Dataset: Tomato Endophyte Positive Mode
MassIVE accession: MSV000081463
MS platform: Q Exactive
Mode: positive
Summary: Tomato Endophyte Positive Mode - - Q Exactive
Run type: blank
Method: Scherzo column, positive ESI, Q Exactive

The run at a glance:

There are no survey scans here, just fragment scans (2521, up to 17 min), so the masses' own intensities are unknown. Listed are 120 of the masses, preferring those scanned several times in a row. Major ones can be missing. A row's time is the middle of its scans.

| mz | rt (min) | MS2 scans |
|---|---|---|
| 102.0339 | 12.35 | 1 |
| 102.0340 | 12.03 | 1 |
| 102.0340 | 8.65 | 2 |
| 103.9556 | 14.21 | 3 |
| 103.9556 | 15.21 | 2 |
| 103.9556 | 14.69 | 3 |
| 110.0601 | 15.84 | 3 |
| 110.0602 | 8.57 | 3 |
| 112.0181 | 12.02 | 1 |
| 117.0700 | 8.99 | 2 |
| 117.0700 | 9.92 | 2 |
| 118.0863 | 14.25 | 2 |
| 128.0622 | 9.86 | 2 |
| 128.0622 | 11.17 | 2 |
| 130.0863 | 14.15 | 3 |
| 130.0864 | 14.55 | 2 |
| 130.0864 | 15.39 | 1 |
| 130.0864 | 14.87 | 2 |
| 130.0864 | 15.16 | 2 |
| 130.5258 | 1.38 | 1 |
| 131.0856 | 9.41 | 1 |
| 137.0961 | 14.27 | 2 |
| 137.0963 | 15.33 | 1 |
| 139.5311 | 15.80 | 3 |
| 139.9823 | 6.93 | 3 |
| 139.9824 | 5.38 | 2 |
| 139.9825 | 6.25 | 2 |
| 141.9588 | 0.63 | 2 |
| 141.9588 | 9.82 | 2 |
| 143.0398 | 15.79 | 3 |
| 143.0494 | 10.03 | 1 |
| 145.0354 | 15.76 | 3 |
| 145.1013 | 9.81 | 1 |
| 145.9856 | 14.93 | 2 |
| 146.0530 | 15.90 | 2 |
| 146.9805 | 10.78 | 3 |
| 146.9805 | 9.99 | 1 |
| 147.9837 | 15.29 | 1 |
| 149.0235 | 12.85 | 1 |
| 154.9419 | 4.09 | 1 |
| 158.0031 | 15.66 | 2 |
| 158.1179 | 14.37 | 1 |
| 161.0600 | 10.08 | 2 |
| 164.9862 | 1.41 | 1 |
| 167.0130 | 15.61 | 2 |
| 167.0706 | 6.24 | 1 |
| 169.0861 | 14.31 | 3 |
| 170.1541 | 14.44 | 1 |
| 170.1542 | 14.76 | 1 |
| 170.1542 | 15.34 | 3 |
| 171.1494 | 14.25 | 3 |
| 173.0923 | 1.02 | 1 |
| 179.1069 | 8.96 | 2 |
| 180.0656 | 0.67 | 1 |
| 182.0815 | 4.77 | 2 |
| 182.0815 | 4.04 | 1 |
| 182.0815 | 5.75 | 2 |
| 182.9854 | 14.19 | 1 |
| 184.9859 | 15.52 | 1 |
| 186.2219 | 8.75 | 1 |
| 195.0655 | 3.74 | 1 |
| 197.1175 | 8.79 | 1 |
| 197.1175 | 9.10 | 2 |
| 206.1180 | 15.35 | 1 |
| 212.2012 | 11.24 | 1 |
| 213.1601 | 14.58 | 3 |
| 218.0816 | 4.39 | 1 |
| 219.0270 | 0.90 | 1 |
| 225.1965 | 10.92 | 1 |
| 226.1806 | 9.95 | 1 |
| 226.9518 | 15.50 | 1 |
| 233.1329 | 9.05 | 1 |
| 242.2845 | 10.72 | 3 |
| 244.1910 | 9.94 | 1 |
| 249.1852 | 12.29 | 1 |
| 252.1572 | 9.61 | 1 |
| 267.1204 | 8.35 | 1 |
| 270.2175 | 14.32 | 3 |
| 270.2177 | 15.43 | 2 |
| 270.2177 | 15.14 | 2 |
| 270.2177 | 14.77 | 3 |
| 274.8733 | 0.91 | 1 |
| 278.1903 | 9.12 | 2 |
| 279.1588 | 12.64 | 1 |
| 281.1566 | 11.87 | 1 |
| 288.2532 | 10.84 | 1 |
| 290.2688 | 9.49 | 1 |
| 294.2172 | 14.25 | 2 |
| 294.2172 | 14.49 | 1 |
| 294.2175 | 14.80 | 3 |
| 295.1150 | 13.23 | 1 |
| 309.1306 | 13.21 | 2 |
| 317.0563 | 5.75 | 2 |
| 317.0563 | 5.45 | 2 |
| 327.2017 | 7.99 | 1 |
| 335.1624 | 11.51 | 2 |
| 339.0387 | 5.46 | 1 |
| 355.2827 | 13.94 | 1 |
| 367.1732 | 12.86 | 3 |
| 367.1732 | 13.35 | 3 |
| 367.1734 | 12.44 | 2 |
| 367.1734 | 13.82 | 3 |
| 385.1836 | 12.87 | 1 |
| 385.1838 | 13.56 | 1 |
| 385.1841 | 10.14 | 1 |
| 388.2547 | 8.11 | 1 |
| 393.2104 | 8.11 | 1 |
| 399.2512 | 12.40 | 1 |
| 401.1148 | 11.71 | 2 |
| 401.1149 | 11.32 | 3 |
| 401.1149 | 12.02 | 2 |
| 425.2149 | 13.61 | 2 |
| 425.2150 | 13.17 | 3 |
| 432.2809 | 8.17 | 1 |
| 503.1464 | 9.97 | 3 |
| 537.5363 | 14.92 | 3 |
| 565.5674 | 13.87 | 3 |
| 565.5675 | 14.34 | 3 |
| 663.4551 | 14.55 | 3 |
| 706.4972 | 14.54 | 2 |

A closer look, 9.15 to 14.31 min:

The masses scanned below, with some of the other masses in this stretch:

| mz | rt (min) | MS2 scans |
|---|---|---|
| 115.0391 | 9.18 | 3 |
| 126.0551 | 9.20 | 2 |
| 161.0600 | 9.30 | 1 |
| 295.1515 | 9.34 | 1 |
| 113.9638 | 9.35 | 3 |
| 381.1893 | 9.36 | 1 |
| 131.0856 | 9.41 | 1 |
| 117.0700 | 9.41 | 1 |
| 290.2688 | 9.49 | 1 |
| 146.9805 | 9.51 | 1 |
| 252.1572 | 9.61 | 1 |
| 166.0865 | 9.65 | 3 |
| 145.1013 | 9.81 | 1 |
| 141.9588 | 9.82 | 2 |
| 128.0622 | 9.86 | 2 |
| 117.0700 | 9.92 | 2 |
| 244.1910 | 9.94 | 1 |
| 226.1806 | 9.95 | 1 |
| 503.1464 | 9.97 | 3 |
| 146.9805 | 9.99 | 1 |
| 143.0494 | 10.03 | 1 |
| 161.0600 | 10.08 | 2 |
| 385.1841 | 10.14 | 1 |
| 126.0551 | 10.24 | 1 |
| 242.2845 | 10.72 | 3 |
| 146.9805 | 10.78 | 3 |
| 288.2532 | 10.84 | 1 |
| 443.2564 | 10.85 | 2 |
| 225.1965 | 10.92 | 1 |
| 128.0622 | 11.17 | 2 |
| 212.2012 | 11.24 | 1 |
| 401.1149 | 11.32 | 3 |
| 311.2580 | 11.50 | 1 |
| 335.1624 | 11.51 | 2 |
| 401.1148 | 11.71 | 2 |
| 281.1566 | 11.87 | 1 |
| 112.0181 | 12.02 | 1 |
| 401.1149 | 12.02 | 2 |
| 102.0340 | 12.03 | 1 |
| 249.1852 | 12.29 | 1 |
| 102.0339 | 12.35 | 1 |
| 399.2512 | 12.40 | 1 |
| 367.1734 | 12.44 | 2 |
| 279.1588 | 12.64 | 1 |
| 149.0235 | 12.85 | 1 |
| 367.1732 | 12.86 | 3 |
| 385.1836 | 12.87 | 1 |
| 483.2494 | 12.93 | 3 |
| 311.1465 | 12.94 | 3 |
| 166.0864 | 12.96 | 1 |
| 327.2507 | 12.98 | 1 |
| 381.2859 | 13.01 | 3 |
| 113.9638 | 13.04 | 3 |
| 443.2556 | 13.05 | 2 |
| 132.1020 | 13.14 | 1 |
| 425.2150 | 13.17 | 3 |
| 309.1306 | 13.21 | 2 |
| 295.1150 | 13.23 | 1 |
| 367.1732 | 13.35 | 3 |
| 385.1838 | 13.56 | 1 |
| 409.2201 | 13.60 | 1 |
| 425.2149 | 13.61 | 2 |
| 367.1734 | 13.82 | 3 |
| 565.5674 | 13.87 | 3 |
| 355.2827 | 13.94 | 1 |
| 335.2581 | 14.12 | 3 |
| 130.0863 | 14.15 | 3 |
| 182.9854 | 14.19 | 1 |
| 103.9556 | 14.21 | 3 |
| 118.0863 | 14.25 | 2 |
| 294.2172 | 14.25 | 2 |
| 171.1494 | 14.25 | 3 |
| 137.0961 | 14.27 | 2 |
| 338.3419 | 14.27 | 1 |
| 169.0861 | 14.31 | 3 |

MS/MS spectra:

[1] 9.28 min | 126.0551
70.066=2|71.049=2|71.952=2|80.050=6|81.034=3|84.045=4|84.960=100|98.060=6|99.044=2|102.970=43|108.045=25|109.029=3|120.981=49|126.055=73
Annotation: C6H8NO2+; most likely C6H7NO2 as [M+H]+. No structure assigned. Much of the strong signal is not assigned to this ion.

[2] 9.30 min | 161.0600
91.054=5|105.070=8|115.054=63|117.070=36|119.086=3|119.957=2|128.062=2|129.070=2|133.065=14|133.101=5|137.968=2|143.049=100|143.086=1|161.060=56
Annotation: C10H9O2+; most likely C10H8O2 as [M+H]+. No structure assigned. (p = 0.88).
Fragment ions: 91.054 C7H7+ (C3H2O2 lost); 105.070 C8H9+ (C2O2 lost); 115.054 C9H7+ (CH2O2 lost); 117.070 C9H9+ (CO2 lost); 133.065 C9H9O+ (CO lost); 143.049 C10H7O+ (H2O lost); 161.060 C10H9O2+ (precursor)

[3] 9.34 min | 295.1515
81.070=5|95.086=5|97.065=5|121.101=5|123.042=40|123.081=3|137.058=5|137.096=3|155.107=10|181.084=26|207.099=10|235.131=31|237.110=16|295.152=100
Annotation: C14H24NaO5+; most likely C14H24O5 as [M+Na]+. No structure assigned. (p = 0.72).
Fragment ions: 81.070 C6H9+; 95.086 C7H11+; 97.065 C6H9O+ (C8H15NaO4 lost); 121.101 C9H13+ (C5H11NaO5 lost); 123.042 C5H8NaO2+ (C9H16O3 lost); 123.081 C8H11O+ (C6H13NaO4 lost); 137.058 C6H10NaO2+ (C8H14O3 lost); 137.096 C9H13O+ (C5H11NaO4 lost); 155.107 C9H15O2+ (C5H9NaO3 lost); 181.084 C8H14NaO3+ (C6H10O2 lost); 207.099 C10H16NaO3+ (C4H8O2 lost); 235.131 C12H20NaO3+ (C2H4O2 lost); 237.110 C11H18NaO4+ (C3H6O lost); 295.152 C14H24NaO5+ (precursor)

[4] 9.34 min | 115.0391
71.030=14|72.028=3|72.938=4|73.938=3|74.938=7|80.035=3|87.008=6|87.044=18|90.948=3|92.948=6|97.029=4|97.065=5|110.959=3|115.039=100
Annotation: Neutral losses: H2O to 97.029, CO to 87.044, C2H4 to 87.008. Small ions: 97.029 C5H5O2+, 87.044 C4H7O2+, 87.008 C3H3O3+. No confident formula. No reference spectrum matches.

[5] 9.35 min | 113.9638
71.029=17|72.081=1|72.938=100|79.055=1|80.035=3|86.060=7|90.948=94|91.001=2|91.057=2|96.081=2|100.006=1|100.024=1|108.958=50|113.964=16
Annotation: Reads as iron adduct ion (FeC2H4NO+). (p = 0.97)

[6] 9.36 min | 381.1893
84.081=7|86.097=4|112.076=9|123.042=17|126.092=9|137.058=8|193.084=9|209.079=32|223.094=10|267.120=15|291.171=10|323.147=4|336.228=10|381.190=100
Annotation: Small ions: 126.092 C7H12NO+, 112.076 C6H10NO+, 86.097 C5H12N+, 84.081 C5H10N+. No confident formula. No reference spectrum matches.

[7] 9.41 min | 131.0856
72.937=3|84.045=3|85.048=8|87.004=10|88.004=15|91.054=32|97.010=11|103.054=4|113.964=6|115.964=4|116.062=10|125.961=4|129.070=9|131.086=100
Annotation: Best ion formula, uncertain: C10H11+.

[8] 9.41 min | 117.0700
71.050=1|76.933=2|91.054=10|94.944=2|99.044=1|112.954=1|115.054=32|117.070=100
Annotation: The ion is C9H9+.

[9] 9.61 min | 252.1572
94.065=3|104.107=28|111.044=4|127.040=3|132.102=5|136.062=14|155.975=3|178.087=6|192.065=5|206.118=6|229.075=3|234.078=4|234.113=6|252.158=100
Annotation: Small ions: 136.062 C5H6N5+, 132.102 C6H14NO2+, 104.107 C5H14NO+. No confident formula. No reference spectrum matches.

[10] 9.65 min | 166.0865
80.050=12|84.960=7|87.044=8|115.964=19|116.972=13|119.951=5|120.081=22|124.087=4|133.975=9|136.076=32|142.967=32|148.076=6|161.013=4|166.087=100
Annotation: The ion is C9H12NO2+.

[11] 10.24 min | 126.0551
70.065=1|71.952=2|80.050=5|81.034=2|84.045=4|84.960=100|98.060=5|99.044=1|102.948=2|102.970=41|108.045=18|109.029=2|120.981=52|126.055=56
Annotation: C6H8NO2+; most likely C6H7NO2 as [M+H]+. No structure assigned. Much of the strong signal is not assigned to this ion.

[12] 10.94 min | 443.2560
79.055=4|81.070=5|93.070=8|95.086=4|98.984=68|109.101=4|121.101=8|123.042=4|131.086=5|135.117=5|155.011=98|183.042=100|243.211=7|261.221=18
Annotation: Best ion formula, uncertain: C23H40O6P+. Another ion of the same compound would help confirm this. (p = 0.68).
Fragment ions: 81.070 C6H9+; 93.070 C7H9+; 98.984 H4O4P+; 109.101 C8H13+; 121.101 C9H13+; 131.086 C10H11+; 135.117 C10H15+; 155.011 C3H8O5P+; 183.042 C5H12O5P+; 243.211 C18H27+; 261.221 C18H29O+ (C5H11O5P lost)

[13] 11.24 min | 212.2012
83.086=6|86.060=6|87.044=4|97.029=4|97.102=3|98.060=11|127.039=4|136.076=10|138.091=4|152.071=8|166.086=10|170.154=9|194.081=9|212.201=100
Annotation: Best ion formula, uncertain: C13H26NO+. The call may need more than this one scan.

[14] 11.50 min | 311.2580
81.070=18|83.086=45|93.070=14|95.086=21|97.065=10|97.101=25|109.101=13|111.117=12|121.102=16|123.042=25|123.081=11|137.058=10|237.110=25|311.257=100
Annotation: Best ion formula, uncertain: C19H35O3+. (p = 0.85).
Fragment ions: 81.070 C6H9+; 83.086 C6H11+; 93.070 C7H9+; 95.086 C7H11+; 97.065 C6H9O+; 97.101 C7H13+; 109.101 C8H13+; 111.117 C8H15+; 121.102 C9H13+ (C10H22O3 lost); 123.081 C8H11O+ (C11H24O2 lost); 311.257 C19H35O3+ (precursor)

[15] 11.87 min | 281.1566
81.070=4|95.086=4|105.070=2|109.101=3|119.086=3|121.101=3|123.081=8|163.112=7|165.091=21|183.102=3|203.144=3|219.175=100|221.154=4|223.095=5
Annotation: Small ions: 165.091 C10H13O2+, 163.112 C11H15O+, 123.081 C8H11O+. Ranked ion formulas (unconfirmed): C16H25O2S+, score 0.30. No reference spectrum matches.

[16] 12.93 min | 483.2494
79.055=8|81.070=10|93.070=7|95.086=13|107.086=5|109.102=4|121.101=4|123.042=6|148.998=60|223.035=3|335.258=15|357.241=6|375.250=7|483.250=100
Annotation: Best ion formula, uncertain: C23H41NaO7P+. (p = 0.58).
Possible structures for C23H41O7P [M+Na]+ (probability): 47% CCC=CCC=CCC=CCCCCCCCC(=O)OCC(O)COP(=O)(O)OCC; 53% other
Fragment ions: 79.055 C6H7+; 81.070 C6H9+; 93.070 C7H9+; 95.086 C7H11+; 107.086 C8H11+; 109.102 C8H13+; 121.101 C9H13+; 123.042 C5H8NaO2+; 148.998 C2H7NaO4P+; 223.035 C5H13NaO6P+; 335.258 C21H35O3+ (C2H6NaO4P lost); 483.250 C23H41NaO7P+ (precursor)

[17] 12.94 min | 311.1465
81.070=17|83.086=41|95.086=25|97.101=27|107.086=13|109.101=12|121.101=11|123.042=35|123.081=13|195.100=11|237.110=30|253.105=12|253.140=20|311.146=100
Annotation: C14H24NaO6+; most likely C14H24O6 as [M+Na]+. No structure assigned. This scan alone may not settle the call. (p = 0.71).
Fragment ions: 81.070 C6H9+; 83.086 C6H11+; 95.086 C7H11+; 97.101 C7H13+; 107.086 C8H11+; 109.101 C8H13+; 121.101 C9H13+ (C5H11NaO6 lost); 123.042 C5H8NaO2+ (C9H16O4 lost); 123.081 C8H11O+ (C6H13NaO5 lost); 195.100 C9H16NaO3+ (C5H8O3 lost); 237.110 C11H18NaO4+ (C3H6O2 lost); 253.105 C11H18NaO5+ (C3H6O lost); 253.140 C12H22NaO4+ (C2H2O2 lost); 311.146 C14H24NaO6+ (precursor)

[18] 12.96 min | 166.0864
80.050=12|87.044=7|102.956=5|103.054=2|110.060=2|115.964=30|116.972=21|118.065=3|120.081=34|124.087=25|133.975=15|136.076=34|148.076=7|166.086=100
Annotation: C9H12NO2+; most likely C9H11NO2 as [M+H]+. No structure assigned.

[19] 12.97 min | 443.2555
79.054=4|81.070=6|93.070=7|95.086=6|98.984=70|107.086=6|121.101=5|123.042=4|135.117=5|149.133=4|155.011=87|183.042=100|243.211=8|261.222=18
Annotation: Small ions: 135.117 C10H15+, 121.101 C9H13+, 107.086 C8H11+, 95.086 C7H11+, 93.070 C7H9+, 81.070 C6H9+. Ranked ion formulas (unconfirmed): C23H40O6P+, score 0.27. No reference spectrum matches.

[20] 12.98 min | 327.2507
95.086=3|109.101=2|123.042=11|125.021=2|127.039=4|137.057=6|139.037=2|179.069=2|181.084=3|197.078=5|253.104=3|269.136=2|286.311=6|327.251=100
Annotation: Tentatively 2-[2-(2-undecoxyethoxy)ethoxy]ethanol, CCCCCCCCCCCOCCOCCOCCO or a related isomer (C17H36O4, [M+Na]+). (p = 0.65). Class: Organooxygen compounds. Another ion of the same compound would help confirm this.
Fragment ions: 95.086 C7H11+; 109.101 C8H13+; 327.251 C17H36NaO4+ (precursor)

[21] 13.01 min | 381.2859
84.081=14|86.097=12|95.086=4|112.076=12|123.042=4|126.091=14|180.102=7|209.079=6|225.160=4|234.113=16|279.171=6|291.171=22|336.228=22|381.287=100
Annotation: Neutral losses: C2H7N to 336.228. Small ions: 126.091 C7H12NO+, 112.076 C6H10NO+, 95.086 C7H11+, 86.097 C5H12N+, 84.081 C5H10N+. No confident formula. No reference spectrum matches.

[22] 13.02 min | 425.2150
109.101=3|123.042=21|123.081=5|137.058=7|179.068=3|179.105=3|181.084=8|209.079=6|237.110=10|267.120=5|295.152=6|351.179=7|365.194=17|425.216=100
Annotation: C20H34NaO8+; most likely C20H34O8 as [M+Na]+. No structure assigned. (p = 0.84).
Fragment ions: 109.101 C8H13+; 123.042 C5H8NaO2+; 123.081 C8H11O+; 137.058 C6H10NaO2+; 179.068 C8H12NaO3+; 179.105 C9H16NaO2+; 181.084 C8H14NaO3+; 209.079 C9H14NaO4+; 237.110 C11H18NaO4+ (C9H16O4 lost); 295.152 C14H24NaO5+ (C6H10O3 lost); 351.179 C17H28NaO6+ (C3H6O2 lost); 365.194 C18H30NaO6+ (C2H4O2 lost); 425.216 C20H34NaO8+ (precursor)

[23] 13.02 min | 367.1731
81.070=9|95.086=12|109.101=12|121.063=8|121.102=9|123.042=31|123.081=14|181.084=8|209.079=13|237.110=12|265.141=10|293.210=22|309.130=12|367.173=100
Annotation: C17H28NaO7+; most likely C17H28O7 as [M+Na]+. No structure assigned. (p = 0.75).
Fragment ions: 81.070 C6H9+; 95.086 C7H11+; 109.101 C8H13+; 121.063 C6H10NaO+; 121.102 C9H13+; 123.042 C5H8NaO2+; 123.081 C8H11O+; 181.084 C8H14NaO3+ (C9H14O4 lost); 209.079 C9H14NaO4+ (C8H14O3 lost); 237.110 C11H18NaO4+ (C6H10O3 lost); 265.141 C13H22NaO4+ (C4H6O3 lost); 367.173 C17H28NaO7+ (precursor)

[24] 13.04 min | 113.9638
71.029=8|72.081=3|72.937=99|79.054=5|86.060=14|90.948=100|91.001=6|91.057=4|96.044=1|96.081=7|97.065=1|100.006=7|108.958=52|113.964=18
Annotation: Reads as iron adduct ion (FeC2H4NO+). (p = 0.97)

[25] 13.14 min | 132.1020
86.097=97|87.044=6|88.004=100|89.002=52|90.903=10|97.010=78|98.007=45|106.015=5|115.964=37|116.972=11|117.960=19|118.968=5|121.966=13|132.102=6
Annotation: The ion is C6H14NO2+. Much of the strong signal is not assigned to this ion.

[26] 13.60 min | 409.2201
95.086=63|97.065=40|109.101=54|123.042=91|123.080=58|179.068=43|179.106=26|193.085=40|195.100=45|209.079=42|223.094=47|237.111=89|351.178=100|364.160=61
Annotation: Small ions: 123.080 C8H11O+, 109.101 C8H13+, 97.065 C6H9O+, 95.086 C7H11+. No confident formula. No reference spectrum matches.

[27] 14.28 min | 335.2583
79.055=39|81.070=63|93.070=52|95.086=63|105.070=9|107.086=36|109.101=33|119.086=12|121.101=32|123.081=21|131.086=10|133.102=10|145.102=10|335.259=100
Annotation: The ion is C21H35O3+. (p = 1.00).
Fragment ions: 79.055 C6H7+; 81.070 C6H9+; 93.070 C7H9+; 95.086 C7H11+; 105.070 C8H9+; 107.086 C8H11+; 109.101 C8H13+; 119.086 C9H11+; 121.101 C9H13+; 123.081 C8H11O+; 131.086 C10H11+; 133.102 C10H13+; 145.102 C11H13+ (C10H22O3 lost); 335.259 C21H35O3+ (precursor)

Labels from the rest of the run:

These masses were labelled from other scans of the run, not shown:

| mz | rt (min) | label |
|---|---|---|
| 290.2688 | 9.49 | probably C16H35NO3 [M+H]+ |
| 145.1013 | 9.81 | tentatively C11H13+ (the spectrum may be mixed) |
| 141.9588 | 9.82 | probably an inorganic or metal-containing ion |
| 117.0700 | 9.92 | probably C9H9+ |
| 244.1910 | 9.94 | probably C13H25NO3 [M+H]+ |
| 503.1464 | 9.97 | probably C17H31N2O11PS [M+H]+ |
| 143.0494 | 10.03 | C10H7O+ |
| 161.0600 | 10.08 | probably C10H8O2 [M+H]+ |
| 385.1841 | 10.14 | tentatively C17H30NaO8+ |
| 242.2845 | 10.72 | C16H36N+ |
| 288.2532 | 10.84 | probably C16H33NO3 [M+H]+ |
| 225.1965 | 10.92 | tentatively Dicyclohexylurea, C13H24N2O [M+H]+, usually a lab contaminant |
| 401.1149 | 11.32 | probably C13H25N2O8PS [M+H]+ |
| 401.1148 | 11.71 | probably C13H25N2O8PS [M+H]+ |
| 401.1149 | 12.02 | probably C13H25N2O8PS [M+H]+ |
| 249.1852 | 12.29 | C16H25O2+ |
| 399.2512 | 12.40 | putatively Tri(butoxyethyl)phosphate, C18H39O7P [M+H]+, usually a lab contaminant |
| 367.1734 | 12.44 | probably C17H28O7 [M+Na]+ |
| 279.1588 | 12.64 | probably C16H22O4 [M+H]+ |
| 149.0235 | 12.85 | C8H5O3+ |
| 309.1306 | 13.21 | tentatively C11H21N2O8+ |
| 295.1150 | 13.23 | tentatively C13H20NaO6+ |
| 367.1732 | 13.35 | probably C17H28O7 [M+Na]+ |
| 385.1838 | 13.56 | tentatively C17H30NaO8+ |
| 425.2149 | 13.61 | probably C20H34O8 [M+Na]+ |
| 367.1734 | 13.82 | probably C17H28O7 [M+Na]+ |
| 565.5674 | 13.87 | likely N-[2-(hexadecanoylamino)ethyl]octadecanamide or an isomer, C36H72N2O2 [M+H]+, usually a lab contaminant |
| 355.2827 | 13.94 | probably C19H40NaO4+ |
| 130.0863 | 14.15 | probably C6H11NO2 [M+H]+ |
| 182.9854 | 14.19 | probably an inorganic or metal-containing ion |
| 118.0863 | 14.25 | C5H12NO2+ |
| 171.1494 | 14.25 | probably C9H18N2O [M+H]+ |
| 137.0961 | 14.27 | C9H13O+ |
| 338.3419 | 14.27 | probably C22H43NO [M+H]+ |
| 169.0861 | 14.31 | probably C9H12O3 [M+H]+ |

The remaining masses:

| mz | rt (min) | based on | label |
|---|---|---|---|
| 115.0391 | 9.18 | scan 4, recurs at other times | no label (perhaps background, or a peak's tail) |
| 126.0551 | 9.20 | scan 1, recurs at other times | probably C6H7NO2 [M+H]+ (the spectrum may be mixed) (perhaps background, or a peak's tail) |
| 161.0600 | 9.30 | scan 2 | probably C10H8O2 [M+H]+ |
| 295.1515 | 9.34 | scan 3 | probably C14H24O5 [M+Na]+ |
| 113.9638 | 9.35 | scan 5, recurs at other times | probably an iron adduct ion (perhaps background, or a peak's tail) |
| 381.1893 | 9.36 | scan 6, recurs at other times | no label (perhaps background, or a peak's tail) |
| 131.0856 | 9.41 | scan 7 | tentatively C10H11+ |
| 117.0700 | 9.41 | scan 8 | probably C9H9+ |
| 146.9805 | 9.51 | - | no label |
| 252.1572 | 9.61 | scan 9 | no label |
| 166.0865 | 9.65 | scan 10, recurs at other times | probably C9H12NO2+ (perhaps background, or a peak's tail) |
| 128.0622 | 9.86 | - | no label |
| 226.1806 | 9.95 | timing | probably [M+H-H2O]+ of the molecule that gives 244.1910 (C13H25NO3) |
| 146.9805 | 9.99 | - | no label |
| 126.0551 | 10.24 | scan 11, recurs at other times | probably C6H7NO2 [M+H]+ (the spectrum may be mixed) (perhaps background, or a peak's tail) |
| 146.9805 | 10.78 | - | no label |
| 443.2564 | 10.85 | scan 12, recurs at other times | tentatively C23H40O6P+ (perhaps background, or a peak's tail) |
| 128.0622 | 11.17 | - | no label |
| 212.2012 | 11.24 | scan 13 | tentatively C13H26NO+ |
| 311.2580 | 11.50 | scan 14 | tentatively C19H35O3+ |
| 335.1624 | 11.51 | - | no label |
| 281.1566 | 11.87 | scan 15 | no label |
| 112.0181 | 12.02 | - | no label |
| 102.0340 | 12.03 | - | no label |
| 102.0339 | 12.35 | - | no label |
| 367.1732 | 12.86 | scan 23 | probably C17H28O7 [M+Na]+ |
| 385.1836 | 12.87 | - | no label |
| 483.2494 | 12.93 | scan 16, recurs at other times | tentatively C23H41NaO7P+ (perhaps background, or a peak's tail) |
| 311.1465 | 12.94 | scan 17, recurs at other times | probably C14H24O6 [M+Na]+ (perhaps background, or a peak's tail) |
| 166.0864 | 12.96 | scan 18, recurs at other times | probably C9H11NO2 [M+H]+ (perhaps background, or a peak's tail) |
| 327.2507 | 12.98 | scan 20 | tentatively 2-[2-(2-undecoxyethoxy)ethoxy]ethanol or an isomer, C17H36O4 [M+Na]+, usually a lab contaminant |
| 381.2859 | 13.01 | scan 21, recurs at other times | no label (perhaps background, or a peak's tail) |
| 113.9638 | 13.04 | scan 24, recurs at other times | probably an iron adduct ion (perhaps background, or a peak's tail) |
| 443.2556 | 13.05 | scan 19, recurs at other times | no label (perhaps background, or a peak's tail) |
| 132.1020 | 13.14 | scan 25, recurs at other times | probably C6H14NO2+ (the spectrum may be mixed) (perhaps background, or a peak's tail) |
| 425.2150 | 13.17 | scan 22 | probably C20H34O8 [M+Na]+ |
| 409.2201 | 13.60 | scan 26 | no label |
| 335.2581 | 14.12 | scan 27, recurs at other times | C21H35O3+ (perhaps background, or a peak's tail) |
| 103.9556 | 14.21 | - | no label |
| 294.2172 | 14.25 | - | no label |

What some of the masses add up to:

- At 9.94 min, 2 masses probably come from one molecule, C13H25NO3: 244.1910 [M+H]+ and 226.1806 [M+H-H2O]+.